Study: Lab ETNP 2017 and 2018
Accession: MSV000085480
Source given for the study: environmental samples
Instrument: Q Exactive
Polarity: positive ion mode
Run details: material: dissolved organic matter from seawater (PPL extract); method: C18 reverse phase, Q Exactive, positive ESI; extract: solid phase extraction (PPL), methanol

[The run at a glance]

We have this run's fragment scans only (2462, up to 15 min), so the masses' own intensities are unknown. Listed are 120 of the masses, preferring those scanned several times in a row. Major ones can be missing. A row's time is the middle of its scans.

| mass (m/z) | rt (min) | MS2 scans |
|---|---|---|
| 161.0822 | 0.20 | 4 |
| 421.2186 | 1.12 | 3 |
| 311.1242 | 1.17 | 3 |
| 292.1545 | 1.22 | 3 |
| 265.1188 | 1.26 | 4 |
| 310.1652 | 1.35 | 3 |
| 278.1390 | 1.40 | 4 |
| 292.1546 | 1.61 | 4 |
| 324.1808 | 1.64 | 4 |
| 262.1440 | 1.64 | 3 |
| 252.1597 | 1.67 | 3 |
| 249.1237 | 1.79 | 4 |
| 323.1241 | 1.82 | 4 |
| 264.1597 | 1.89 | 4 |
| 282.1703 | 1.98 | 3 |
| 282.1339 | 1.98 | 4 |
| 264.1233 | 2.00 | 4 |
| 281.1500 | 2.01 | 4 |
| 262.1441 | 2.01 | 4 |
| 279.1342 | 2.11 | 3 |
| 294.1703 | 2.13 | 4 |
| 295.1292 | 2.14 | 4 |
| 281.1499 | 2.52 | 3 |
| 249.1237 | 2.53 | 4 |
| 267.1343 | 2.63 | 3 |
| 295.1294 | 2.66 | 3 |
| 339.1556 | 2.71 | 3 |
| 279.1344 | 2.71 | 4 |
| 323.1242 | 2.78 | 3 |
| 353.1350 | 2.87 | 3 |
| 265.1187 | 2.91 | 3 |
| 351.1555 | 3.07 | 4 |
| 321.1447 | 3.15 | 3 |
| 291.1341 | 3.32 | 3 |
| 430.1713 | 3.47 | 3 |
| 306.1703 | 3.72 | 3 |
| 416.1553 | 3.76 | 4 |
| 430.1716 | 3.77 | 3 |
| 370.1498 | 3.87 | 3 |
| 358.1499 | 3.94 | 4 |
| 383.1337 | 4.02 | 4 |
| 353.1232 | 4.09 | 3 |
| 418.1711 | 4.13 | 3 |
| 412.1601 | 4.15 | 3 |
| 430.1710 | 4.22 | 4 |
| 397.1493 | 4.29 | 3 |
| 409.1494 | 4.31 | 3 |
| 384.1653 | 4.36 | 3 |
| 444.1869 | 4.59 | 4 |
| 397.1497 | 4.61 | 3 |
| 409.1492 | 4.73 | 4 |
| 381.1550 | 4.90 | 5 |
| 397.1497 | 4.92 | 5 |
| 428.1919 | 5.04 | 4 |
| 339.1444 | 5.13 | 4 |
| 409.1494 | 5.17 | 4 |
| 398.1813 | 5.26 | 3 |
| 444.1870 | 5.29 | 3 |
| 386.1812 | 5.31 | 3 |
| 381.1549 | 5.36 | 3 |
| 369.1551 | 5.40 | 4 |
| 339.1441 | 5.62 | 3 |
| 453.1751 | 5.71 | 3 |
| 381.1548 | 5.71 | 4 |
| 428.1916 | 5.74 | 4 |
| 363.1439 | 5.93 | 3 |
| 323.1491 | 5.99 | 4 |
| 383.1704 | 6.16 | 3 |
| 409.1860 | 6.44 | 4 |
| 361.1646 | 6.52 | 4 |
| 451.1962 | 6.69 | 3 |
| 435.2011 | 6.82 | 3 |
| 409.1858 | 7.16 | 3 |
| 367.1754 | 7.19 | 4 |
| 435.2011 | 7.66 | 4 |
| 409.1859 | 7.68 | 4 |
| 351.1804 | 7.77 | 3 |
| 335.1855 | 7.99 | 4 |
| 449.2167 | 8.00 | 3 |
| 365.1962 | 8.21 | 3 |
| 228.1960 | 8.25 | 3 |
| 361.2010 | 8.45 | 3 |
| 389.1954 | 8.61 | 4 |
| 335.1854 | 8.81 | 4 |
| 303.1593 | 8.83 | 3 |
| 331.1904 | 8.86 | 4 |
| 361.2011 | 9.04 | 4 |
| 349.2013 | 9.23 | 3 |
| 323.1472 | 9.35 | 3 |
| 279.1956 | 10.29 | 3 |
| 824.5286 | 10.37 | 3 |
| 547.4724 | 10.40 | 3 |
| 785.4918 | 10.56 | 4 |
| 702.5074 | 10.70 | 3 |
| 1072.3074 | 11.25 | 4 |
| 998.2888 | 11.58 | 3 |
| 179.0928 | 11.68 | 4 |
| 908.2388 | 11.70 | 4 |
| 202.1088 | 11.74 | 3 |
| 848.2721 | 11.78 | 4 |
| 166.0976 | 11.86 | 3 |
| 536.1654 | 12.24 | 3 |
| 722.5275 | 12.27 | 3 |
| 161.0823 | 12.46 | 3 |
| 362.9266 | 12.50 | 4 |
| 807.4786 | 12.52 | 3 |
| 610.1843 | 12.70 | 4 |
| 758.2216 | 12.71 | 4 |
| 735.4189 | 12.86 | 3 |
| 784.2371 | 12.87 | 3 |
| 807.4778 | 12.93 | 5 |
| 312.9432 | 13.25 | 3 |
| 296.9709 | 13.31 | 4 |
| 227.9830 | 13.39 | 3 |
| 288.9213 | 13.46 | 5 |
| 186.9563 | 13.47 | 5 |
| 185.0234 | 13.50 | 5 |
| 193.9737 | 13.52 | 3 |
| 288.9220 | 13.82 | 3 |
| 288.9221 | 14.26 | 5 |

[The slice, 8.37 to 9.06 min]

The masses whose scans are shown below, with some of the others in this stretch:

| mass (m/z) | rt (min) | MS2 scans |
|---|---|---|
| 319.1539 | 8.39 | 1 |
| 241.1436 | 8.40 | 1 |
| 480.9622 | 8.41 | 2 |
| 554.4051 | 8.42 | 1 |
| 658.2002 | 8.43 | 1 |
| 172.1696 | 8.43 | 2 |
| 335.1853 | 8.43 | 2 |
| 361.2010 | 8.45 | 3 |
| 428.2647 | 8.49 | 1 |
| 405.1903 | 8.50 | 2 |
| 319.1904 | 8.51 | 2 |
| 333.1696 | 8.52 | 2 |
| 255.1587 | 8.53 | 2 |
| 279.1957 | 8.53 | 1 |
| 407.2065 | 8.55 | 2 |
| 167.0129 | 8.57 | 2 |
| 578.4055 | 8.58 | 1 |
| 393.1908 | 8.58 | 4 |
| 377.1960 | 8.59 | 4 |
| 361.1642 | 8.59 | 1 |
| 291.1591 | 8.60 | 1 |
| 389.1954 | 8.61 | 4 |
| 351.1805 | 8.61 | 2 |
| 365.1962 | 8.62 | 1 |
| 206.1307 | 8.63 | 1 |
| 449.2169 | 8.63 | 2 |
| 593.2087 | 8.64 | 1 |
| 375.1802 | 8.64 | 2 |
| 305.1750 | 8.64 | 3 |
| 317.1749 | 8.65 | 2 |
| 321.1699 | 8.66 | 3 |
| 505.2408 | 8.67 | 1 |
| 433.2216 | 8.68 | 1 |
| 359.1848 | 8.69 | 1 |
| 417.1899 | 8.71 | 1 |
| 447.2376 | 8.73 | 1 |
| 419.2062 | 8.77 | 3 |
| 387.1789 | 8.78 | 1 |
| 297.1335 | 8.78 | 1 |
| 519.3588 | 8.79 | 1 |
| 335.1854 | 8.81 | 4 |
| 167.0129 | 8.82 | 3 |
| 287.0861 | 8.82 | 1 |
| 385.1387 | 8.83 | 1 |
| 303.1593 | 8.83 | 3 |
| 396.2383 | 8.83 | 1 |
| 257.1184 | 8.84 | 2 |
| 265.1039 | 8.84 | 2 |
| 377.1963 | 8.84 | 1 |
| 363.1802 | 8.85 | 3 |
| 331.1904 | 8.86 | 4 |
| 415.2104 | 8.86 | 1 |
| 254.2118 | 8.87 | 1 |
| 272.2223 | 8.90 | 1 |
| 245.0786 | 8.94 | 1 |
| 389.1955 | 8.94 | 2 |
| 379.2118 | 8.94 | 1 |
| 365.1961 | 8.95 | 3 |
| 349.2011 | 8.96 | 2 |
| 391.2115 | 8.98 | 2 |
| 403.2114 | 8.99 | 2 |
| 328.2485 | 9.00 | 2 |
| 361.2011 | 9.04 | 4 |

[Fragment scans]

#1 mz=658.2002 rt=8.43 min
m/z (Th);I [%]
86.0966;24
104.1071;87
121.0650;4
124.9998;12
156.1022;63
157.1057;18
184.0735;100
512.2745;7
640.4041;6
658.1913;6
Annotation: Fragments with one fitting formula: 156.1022 C8H14NO2+, 104.1071 C5H14NO+, 86.0966 C5H12N+. No confident formula. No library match.

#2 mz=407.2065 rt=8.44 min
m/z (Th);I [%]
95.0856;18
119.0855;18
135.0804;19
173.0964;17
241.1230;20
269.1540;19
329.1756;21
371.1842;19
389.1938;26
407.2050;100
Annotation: C22H31O7+; most likely C22H30O7 as [M+H]+. No structure assigned. (p = 0.83).
Annotated peaks: 95.0856 C7H11+; 119.0855 C9H11+; 135.0804 C9H11O+; 173.0964 C12H13O+; 241.1230 C16H17O2+; 269.1540 C18H21O2+; 329.1756 C20H25O4+ (C2H6O3 lost); 407.2050 C22H31O7+ precursor

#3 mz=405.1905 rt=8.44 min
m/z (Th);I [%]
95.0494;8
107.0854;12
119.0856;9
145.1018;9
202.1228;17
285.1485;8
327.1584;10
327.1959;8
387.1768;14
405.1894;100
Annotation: Ion formula C22H29O7+; adduct and structure open. A better scan would help confirm this. (p = 0.97).
Annotated peaks: 95.0494 C6H7O+; 107.0854 C8H11+; 119.0856 C9H11+; 145.1018 C11H13+; 285.1485 C18H21O3+; 327.1959 C21H27O3+ (CH2O4 lost); 405.1894 C22H29O7+ precursor

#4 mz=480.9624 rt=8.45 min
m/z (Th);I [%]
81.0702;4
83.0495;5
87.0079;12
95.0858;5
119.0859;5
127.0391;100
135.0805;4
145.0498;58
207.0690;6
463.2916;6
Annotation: Fragments with one fitting formula: 145.0498 C6H9O4+, 127.0391 C6H7O3+, 119.0859 C9H11+, 87.0079 C3H3O3+, 83.0495 C5H7O+. No confident formula. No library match.

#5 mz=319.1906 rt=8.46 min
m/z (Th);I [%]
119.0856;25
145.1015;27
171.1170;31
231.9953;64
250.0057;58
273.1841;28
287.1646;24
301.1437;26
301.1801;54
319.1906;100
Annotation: Ion formula C19H27O4+; adduct and structure open. (p = 0.91).
Annotated peaks: 119.0856 C9H11+; 145.1015 C11H13+; 171.1170 C13H15+; 287.1646 C18H23O3+ (CH4O lost); 301.1801 C19H25O3+ (H2O lost); 319.1906 C19H27O4+ precursor

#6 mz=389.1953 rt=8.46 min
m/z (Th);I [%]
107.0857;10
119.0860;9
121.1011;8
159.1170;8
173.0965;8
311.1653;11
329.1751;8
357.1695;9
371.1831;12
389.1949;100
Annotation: Elutes with scan 2, and the two masses fit one molecule, C22H30O7, as [M+H]+ there and [M+H-H2O]+ here. So this ion is probably C22H29O6+.
Annotated peaks: 107.0857 C8H11+; 119.0860 C9H11+; 121.1011 C9H13+; 159.1170 C12H15+; 173.0965 C12H13O+; 311.1653 C20H23O3+ (C2H6O3 lost); 329.1751 C20H25O4+ (C2H4O2 lost); 357.1695 C21H25O5+ (CH4O lost); 389.1949 C22H29O6+ precursor

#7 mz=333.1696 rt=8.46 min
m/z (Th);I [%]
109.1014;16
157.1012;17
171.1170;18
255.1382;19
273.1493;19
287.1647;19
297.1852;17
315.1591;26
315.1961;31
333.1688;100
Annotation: Ion formula C19H25O5+; adduct and structure open. (p = 1.00).
Annotated peaks: 109.1014 C8H13+; 157.1012 C12H13+; 171.1170 C13H15+; 255.1382 C17H19O2+ (C2H6O3 lost); 273.1493 C17H21O3+ (C2H4O2 lost); 287.1647 C18H23O3+ (CH2O2 lost); 315.1591 C19H23O4+ (H2O lost); 333.1688 C19H25O5+ precursor

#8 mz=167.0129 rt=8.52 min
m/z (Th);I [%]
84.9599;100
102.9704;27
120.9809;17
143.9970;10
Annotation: Likely inorganic or metal-containing ion. (p = 0.80)

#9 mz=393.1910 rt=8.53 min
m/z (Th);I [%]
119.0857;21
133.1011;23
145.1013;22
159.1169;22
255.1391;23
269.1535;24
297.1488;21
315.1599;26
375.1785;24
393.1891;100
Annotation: C21H29O7+; most likely C21H28O7 as [M+H]+. No structure assigned. (p = 0.73).
Annotated peaks: 119.0857 C9H11+; 133.1011 C10H13+; 145.1013 C11H13+; 159.1169 C12H15+; 255.1391 C17H19O2+; 269.1535 C18H21O2+; 297.1488 C19H21O3+; 315.1599 C19H23O4+ (C2H6O3 lost); 393.1891 C21H29O7+ precursor

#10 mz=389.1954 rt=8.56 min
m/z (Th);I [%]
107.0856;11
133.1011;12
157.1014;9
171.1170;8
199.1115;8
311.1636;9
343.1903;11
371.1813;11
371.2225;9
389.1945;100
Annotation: Appears at about the same time as scan 2, and together they fit one molecule, C22H30O7, as [M+H]+ there and [M+H-H2O]+ here. That would make the ion C22H29O6+.
Annotated peaks: 107.0856 C8H11+; 133.1011 C10H13+; 157.1014 C12H13+; 171.1170 C13H15+; 199.1115 C14H15O+; 311.1636 C20H23O3+ (C2H6O3 lost); 343.1903 C21H27O4+ (CH2O2 lost); 389.1945 C22H29O6+ precursor

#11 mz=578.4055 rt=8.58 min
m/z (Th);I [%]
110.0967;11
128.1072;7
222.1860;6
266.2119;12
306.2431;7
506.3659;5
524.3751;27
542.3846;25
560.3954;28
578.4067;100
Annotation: Ion formula C33H56NO7+; adduct and structure open. (p = 0.99).
Annotated peaks: 110.0967 C7H12N+; 128.1072 C7H14NO+; 222.1860 C14H24NO+; 266.2119 C16H28NO2+; 306.2431 C19H32NO2+; 524.3751 C33H50NO4+ (3 H2O lost); 542.3846 C33H52NO5+ (2 H2O lost); 560.3954 C33H54NO6+ (H2O lost); 578.4067 C33H56NO7+ precursor

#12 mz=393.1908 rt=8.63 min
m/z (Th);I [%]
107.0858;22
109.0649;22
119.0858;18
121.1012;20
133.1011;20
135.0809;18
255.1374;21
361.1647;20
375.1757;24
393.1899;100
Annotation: C21H29O7+; most likely C21H28O7 as [M+H]+. No structure assigned. (p = 0.84). Likely class: Prenol lipids.
Annotated peaks: 107.0858 C8H11+; 109.0649 C7H9O+; 119.0858 C9H11+; 121.1012 C9H13+; 133.1011 C10H13+; 135.0809 C9H11O+; 255.1374 C17H19O2+; 361.1647 C20H25O6+ (CH4O lost); 393.1899 C21H29O7+ precursor

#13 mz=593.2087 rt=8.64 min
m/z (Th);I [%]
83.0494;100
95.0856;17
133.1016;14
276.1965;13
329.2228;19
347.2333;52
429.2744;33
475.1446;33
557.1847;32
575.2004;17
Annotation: Fragments with one fitting formula: 133.1016 C10H13+, 95.0856 C7H11+, 83.0494 C5H7O+. No confident formula. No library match.

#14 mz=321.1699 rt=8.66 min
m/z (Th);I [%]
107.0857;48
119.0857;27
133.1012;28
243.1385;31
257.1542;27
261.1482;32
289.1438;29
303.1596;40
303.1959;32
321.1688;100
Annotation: C18H25O5+; most likely C18H24O5 as [M+H]+. No structure assigned. (p = 0.79).
Annotated peaks: 107.0857 C8H11+; 119.0857 C9H11+; 133.1012 C10H13+; 243.1385 C16H19O2+ (C2H6O3 lost); 257.1542 C17H21O2+ (CH2O2 + H2O lost); 261.1482 C16H21O3+ (C2H4O2 lost); 289.1438 C17H21O4+ (CH4O lost); 303.1596 C18H23O4+ (H2O lost); 321.1688 C18H25O5+ precursor

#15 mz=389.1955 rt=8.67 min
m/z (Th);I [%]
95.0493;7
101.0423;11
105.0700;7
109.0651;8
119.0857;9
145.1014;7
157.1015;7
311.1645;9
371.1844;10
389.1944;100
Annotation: This mass peaks at the same time as that of scan 2, and together they fit one molecule, C22H30O7, as [M+H]+ there and [M+H-H2O]+ here. The ion is then C22H29O6+.
Annotated peaks: 95.0493 C6H7O+; 105.0700 C8H9+; 109.0651 C7H9O+; 119.0857 C9H11+; 145.1014 C11H13+; 157.1015 C12H13+; 311.1645 C20H23O3+ (C2H6O3 lost); 389.1944 C22H29O6+ precursor
Possible structures for C22H28O6 [M+H]+ (probability): Quassin, COC1=CC(C)C2CC3OC(=O)CC4C(C)=C(OC)C(=O)C(C2(C)C1=O)C34C (0.14); COC1=CC(C)C2CC3OC(=O)C=C4C(C)C5OCOC5C(C43C)C2(C)C1=O (0.05); not listed (0.81)

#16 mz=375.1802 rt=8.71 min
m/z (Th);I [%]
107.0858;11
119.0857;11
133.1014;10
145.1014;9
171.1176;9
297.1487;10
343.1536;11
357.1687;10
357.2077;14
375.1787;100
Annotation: Best ion formula, uncertain: C21H27O6+. (p = 0.65).
Annotated peaks: 107.0858 C8H11+; 119.0857 C9H11+; 133.1014 C10H13+; 145.1014 C11H13+; 171.1176 C13H15+; 297.1487 C19H21O3+ (C2H6O3 lost); 343.1536 C20H23O5+ (CH4O lost); 375.1787 C21H27O6+ precursor

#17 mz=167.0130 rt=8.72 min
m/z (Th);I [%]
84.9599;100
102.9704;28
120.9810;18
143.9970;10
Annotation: Likely inorganic or metal-containing ion. (p = 0.80)

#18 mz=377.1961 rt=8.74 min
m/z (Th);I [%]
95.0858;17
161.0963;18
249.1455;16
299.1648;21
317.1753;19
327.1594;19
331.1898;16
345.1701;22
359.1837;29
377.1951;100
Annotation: C21H29O6+; most likely C21H28O6 as [M+H]+. No structure assigned. (p = 0.86). Likely class: Prenol lipids.
Annotated peaks: 95.0858 C7H11+; 161.0963 C11H13O+; 299.1648 C19H23O3+ (C2H6O3 lost); 317.1753 C19H25O4+ (C2H4O2 lost); 327.1594 C20H23O4+; 345.1701 C20H25O5+ (CH4O lost); 377.1951 C21H29O6+ precursor

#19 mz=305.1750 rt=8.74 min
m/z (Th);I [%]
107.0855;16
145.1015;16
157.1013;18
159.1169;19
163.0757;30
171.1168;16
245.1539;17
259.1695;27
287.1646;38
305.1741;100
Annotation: Ion formula C18H25O4+; adduct and structure open. (p = 1.00).
Annotated peaks: 107.0855 C8H11+; 145.1015 C11H13+; 157.1013 C12H13+; 159.1169 C12H15+; 163.0757 C10H11O2+; 171.1168 C13H15+; 245.1539 C16H21O2+ (C2H4O2 lost); 259.1695 C17H23O2+ (CH2O2 lost); 287.1646 C18H23O3+ (H2O lost); 305.1741 C18H25O4+ precursor

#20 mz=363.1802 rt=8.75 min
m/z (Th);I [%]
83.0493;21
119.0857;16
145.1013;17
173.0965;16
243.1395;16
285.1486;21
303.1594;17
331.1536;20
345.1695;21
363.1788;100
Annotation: C20H27O6+; most likely C20H26O6 as [M+H]+. No structure assigned. (p = 0.70).
Annotated peaks: 83.0493 C5H7O+; 119.0857 C9H11+; 145.1013 C11H13+; 173.0965 C12H13O+; 285.1486 C18H21O3+ (C2H6O3 lost); 303.1594 C18H23O4+ (C2H4O2 lost); 331.1536 C19H23O5+ (CH4O lost); 345.1695 C20H25O5+ (H2O lost); 363.1788 C20H27O6+ precursor

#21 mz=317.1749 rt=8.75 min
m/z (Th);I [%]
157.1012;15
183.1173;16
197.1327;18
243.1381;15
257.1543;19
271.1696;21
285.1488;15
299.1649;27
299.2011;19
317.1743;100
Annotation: C19H25O4+; most likely C19H24O4 as [M+H]+. No structure assigned. (p = 0.73).
Annotated peaks: 157.1012 C12H13+; 183.1173 C14H15+; 197.1327 C15H17+; 243.1381 C16H19O2+ (C3H6O2 lost); 257.1543 C17H21O2+ (C2H4O2 lost); 271.1696 C18H23O2+ (CH2O2 lost); 285.1488 C18H21O3+ (CH4O lost); 299.1649 C19H23O3+ (H2O lost); 317.1743 C19H25O4+ precursor

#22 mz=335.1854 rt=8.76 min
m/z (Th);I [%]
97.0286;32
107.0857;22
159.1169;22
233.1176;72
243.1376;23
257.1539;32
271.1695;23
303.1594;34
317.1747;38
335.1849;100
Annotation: Ion formula C19H27O5+; adduct and structure open. (p = 1.00).
Annotated peaks: 97.0286 C5H5O2+; 107.0857 C8H11+; 159.1169 C12H15+; 233.1176 C14H17O3+; 243.1376 C16H19O2+ (C3H8O3 lost); 257.1539 C17H21O2+ (C2H6O3 lost); 271.1695 C18H23O2+ (CH2O2 + H2O lost); 303.1594 C18H23O4+ (CH4O lost); 317.1747 C19H25O4+ (H2O lost); 335.1849 C19H27O5+ precursor

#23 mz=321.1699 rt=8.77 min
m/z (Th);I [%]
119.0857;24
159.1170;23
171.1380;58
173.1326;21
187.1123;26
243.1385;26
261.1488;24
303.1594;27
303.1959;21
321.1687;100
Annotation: Ion formula C18H25O5+; adduct and structure open. (p = 1.00).
Annotated peaks: 119.0857 C9H11+; 159.1170 C12H15+; 171.1380 C10H19O2+; 173.1326 C13H17+; 187.1123 C13H15O+; 243.1385 C16H19O2+ (C2H6O3 lost); 261.1488 C16H21O3+ (C2H4O2 lost); 303.1594 C18H23O4+ (H2O lost); 321.1687 C18H25O5+ precursor

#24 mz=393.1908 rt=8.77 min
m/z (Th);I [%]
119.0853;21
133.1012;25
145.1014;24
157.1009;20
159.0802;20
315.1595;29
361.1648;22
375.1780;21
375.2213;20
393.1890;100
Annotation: Ion formula C21H29O7+; adduct and structure open. (p = 0.97).
Annotated peaks: 119.0853 C9H11+; 133.1012 C10H13+; 145.1014 C11H13+; 157.1009 C12H13+; 159.0802 C11H11O+; 315.1595 C19H23O4+ (C2H6O3 lost); 361.1648 C20H25O6+ (CH4O lost); 393.1890 C21H29O7+ precursor

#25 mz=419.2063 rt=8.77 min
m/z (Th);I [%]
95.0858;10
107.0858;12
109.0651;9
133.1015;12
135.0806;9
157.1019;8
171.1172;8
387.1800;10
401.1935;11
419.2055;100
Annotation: Ion formula C23H31O7+; adduct and structure open. (p = 0.95).
Annotated peaks: 95.0858 C7H11+; 107.0858 C8H11+; 109.0651 C7H9O+; 133.1015 C10H13+; 135.0806 C9H11O+; 157.1019 C12H13+; 171.1172 C13H15+; 387.1800 C22H27O6+ (CH4O lost); 419.2055 C23H31O7+ precursor

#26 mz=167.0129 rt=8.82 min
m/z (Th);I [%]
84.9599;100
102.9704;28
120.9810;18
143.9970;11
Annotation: Likely inorganic or metal-containing ion. (p = 0.80)

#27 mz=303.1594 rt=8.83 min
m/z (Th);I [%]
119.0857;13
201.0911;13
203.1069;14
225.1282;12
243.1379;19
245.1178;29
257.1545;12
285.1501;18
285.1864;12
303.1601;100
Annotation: Ion formula C18H23O4+; adduct and structure open. (p = 1.00).
Annotated peaks: 119.0857 C9H11+; 201.0911 C13H13O2+; 203.1069 C13H15O2+; 225.1282 C16H17O+ (C2H6O3 lost); 243.1379 C16H19O2+ (C2H4O2 lost); 245.1178 C15H17O3+ (C3H6O lost); 257.1545 C17H21O2+ (CH2O2 lost); 303.1601 C18H23O4+ precursor

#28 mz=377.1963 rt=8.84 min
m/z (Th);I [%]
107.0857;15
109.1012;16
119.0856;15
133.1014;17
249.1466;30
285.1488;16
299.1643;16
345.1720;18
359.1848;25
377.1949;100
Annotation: C21H29O6+; most likely C21H28O6 as [M+H]+. No structure assigned. (p = 0.84).
Annotated peaks: 107.0857 C8H11+; 109.1012 C8H13+; 119.0856 C9H11+; 133.1014 C10H13+; 285.1488 C18H21O3+ (C3H8O3 lost); 299.1643 C19H23O3+ (C2H6O3 lost); 359.1848 C21H27O5+ (H2O lost); 377.1949 C21H29O6+ precursor

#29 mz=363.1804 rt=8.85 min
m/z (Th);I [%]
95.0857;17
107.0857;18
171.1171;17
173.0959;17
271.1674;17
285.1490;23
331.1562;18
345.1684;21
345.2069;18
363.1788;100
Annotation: C20H27O6+; most likely C20H26O6 as [M+H]+. No structure assigned. (p = 0.86).
Annotated peaks: 95.0857 C7H11+; 107.0857 C8H11+; 171.1171 C13H15+; 173.0959 C12H13O+; 285.1490 C18H21O3+ (C2H6O3 lost); 363.1788 C20H27O6+ precursor

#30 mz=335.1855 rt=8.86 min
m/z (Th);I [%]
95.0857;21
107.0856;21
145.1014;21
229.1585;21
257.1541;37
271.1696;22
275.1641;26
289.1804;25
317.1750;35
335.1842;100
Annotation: Ion formula C19H27O5+; adduct and structure open. (p = 1.00).
Annotated peaks: 95.0857 C7H11+; 107.0856 C8H11+; 145.1014 C11H13+; 229.1585 C16H21O+; 257.1541 C17H21O2+ (C2H6O3 lost); 271.1696 C18H23O2+ (CH2O2 + H2O lost); 275.1641 C17H23O3+ (C2H4O2 lost); 289.1804 C18H25O3+ (CH2O2 lost); 317.1750 C19H25O4+ (H2O lost); 335.1842 C19H27O5+ precursor

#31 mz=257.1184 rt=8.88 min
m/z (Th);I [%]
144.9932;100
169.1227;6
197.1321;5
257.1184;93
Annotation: Best ion formula, uncertain: C11H22NaO3S+. (p = 0.67).
Annotated peaks: 144.9932 C3H6NaO3S+; 169.1227 C10H17O2+; 257.1184 C11H22NaO3S+ precursor

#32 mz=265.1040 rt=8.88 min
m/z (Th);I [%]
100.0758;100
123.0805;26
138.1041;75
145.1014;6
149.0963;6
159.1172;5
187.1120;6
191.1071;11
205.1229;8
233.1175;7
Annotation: Fragments with one fitting formula: 149.0963 C10H13O+, 123.0805 C8H11O+, 100.0758 C5H10NO+. Candidate ion formulas, none certain: C10H21N2O2S2+, score 0.13. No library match.

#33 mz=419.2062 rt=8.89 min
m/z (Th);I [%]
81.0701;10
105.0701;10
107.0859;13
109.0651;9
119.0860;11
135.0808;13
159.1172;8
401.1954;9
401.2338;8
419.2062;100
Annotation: Best ion formula, uncertain: C23H31O7+. (p = 0.80).
Annotated peaks: 81.0701 C6H9+; 105.0701 C8H9+; 107.0859 C8H11+; 109.0651 C7H9O+; 119.0860 C9H11+; 135.0808 C9H11O+; 159.1172 C12H15+; 401.1954 C23H29O6+ (H2O lost); 419.2062 C23H31O7+ precursor

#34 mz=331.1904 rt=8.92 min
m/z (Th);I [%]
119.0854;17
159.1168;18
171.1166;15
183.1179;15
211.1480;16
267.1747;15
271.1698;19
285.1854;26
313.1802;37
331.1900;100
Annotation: Ion formula C20H27O4+; adduct and structure open. (p = 1.00).
Annotated peaks: 119.0854 C9H11+; 159.1168 C12H15+; 171.1166 C13H15+; 183.1179 C14H15+; 211.1480 C16H19+; 267.1747 C19H23O+ (CH2O2 + H2O lost); 271.1698 C18H23O2+ (C2H4O2 lost); 285.1854 C19H25O2+ (CH2O2 lost); 313.1802 C20H25O3+ (H2O lost); 331.1900 C20H27O4+ precursor

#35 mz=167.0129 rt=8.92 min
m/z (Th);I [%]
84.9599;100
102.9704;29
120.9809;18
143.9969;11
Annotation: Likely inorganic or metal-containing ion. (p = 0.80)

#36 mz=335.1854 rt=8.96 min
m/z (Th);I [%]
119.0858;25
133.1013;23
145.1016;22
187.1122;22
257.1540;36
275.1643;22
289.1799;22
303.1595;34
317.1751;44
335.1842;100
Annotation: Ion formula C19H27O5+; adduct and structure open. (p = 1.00).
Annotated peaks: 119.0858 C9H11+; 133.1013 C10H13+; 145.1016 C11H13+; 187.1122 C13H15O+; 257.1540 C17H21O2+ (C2H6O3 lost); 275.1643 C17H23O3+ (C2H4O2 lost); 289.1799 C18H25O3+ (CH2O2 lost); 303.1595 C18H23O4+ (CH4O lost); 317.1751 C19H25O4+ (H2O lost); 335.1842 C19H27O5+ precursor

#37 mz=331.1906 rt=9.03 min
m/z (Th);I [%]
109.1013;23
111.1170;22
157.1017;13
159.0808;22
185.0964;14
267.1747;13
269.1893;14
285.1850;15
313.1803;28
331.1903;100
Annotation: Ion formula C20H27O4+; adduct and structure open. (p = 1.00).
Annotated peaks: 109.1013 C8H13+; 111.1170 C8H15+; 157.1017 C12H13+; 159.0808 C11H11O+; 185.0964 C13H13O+; 267.1747 C19H23O+ (CH2O2 + H2O lost); 285.1850 C19H25O2+ (CH2O2 lost); 313.1803 C20H25O3+ (H2O lost); 331.1903 C20H27O4+ precursor

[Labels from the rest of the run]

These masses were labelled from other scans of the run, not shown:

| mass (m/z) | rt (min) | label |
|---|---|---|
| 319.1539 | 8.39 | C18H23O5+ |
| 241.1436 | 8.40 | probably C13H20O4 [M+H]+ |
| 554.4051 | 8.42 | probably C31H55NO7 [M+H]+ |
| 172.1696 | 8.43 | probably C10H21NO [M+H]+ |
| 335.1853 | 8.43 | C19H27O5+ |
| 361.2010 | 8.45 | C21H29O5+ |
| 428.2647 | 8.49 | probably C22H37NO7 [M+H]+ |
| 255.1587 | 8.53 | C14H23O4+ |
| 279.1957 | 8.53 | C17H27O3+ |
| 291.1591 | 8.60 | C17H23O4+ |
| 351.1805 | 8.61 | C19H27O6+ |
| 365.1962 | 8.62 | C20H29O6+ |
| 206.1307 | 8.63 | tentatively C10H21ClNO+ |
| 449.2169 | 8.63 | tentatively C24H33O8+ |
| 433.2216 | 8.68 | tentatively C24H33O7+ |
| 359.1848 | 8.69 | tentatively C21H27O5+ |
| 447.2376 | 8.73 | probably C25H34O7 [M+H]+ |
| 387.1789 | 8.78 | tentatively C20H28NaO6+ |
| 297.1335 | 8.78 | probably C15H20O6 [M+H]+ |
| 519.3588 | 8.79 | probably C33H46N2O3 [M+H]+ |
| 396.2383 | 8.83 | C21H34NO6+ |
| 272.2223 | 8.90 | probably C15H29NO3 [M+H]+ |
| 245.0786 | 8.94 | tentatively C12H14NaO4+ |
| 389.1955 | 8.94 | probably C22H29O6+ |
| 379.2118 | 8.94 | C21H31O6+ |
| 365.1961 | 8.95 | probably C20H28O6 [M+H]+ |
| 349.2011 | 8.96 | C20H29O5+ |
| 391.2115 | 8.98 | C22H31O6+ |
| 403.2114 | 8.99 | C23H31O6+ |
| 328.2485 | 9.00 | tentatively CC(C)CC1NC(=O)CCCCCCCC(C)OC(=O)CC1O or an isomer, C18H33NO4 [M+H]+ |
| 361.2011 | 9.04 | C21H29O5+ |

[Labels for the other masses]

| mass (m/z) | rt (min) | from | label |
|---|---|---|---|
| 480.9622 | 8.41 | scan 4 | not assigned |
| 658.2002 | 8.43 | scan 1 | not assigned |
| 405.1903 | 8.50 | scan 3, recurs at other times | probably C22H29O7+ (perhaps background, or a peak's tail) |
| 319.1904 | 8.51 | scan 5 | C19H27O4+ |
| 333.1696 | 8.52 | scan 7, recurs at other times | C19H25O5+ (perhaps background, or a peak's tail) |
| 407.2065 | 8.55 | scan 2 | probably C22H30O7 [M+H]+ |
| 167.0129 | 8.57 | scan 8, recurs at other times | probably an inorganic or metal-containing ion (perhaps background, or a peak's tail) |
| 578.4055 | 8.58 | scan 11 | C33H56NO7+ |
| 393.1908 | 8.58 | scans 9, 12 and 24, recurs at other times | probably C21H28O7 [M+H]+ (perhaps background, or a peak's tail) |
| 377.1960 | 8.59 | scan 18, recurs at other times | probably C21H28O6 [M+H]+ (perhaps background, or a peak's tail) |
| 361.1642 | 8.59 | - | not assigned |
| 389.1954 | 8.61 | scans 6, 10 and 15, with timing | probably [M+H-H2O]+ of the molecule that gives 407.2065 (C22H30O7) |
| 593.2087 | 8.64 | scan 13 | not assigned |
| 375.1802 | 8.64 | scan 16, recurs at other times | tentatively C21H27O6+ (perhaps background, or a peak's tail) |
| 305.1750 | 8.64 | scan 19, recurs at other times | C18H25O4+ (perhaps background, or a peak's tail) |
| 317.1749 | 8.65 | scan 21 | probably C19H24O4 [M+H]+ |
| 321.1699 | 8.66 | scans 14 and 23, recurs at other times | probably C18H24O5 [M+H]+ (perhaps background, or a peak's tail) |
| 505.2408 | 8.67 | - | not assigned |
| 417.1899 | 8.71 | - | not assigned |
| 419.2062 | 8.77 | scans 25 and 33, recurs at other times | C23H31O7+ (perhaps background, or a peak's tail) |
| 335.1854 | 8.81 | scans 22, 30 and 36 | C19H27O5+ |
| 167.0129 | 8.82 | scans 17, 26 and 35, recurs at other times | probably an inorganic or metal-containing ion (perhaps background, or a peak's tail) |
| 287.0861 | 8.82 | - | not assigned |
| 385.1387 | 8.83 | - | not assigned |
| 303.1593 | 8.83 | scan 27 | C18H23O4+ |
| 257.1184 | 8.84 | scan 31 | tentatively C11H22NaO3S+ |
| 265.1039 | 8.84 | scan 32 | not assigned |
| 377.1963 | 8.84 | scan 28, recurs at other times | probably C21H28O6 [M+H]+ (perhaps background, or a peak's tail) |
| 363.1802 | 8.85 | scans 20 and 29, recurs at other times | probably C20H26O6 [M+H]+ (perhaps background, or a peak's tail) |
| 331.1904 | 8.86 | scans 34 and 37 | C20H27O4+ |
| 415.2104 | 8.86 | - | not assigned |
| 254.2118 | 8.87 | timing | probably [M+H-H2O]+ of the molecule that gives 272.2223 (C15H29NO3) |

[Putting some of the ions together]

- At 8.55 min, 2 masses probably come from one molecule, C22H30O7: 407.2065 [M+H]+ and 389.1954 [M+H-H2O]+.
- At 8.90 min, 2 masses probably come from one molecule, C15H29NO3: 272.2223 [M+H]+ and 254.2118 [M+H-H2O]+.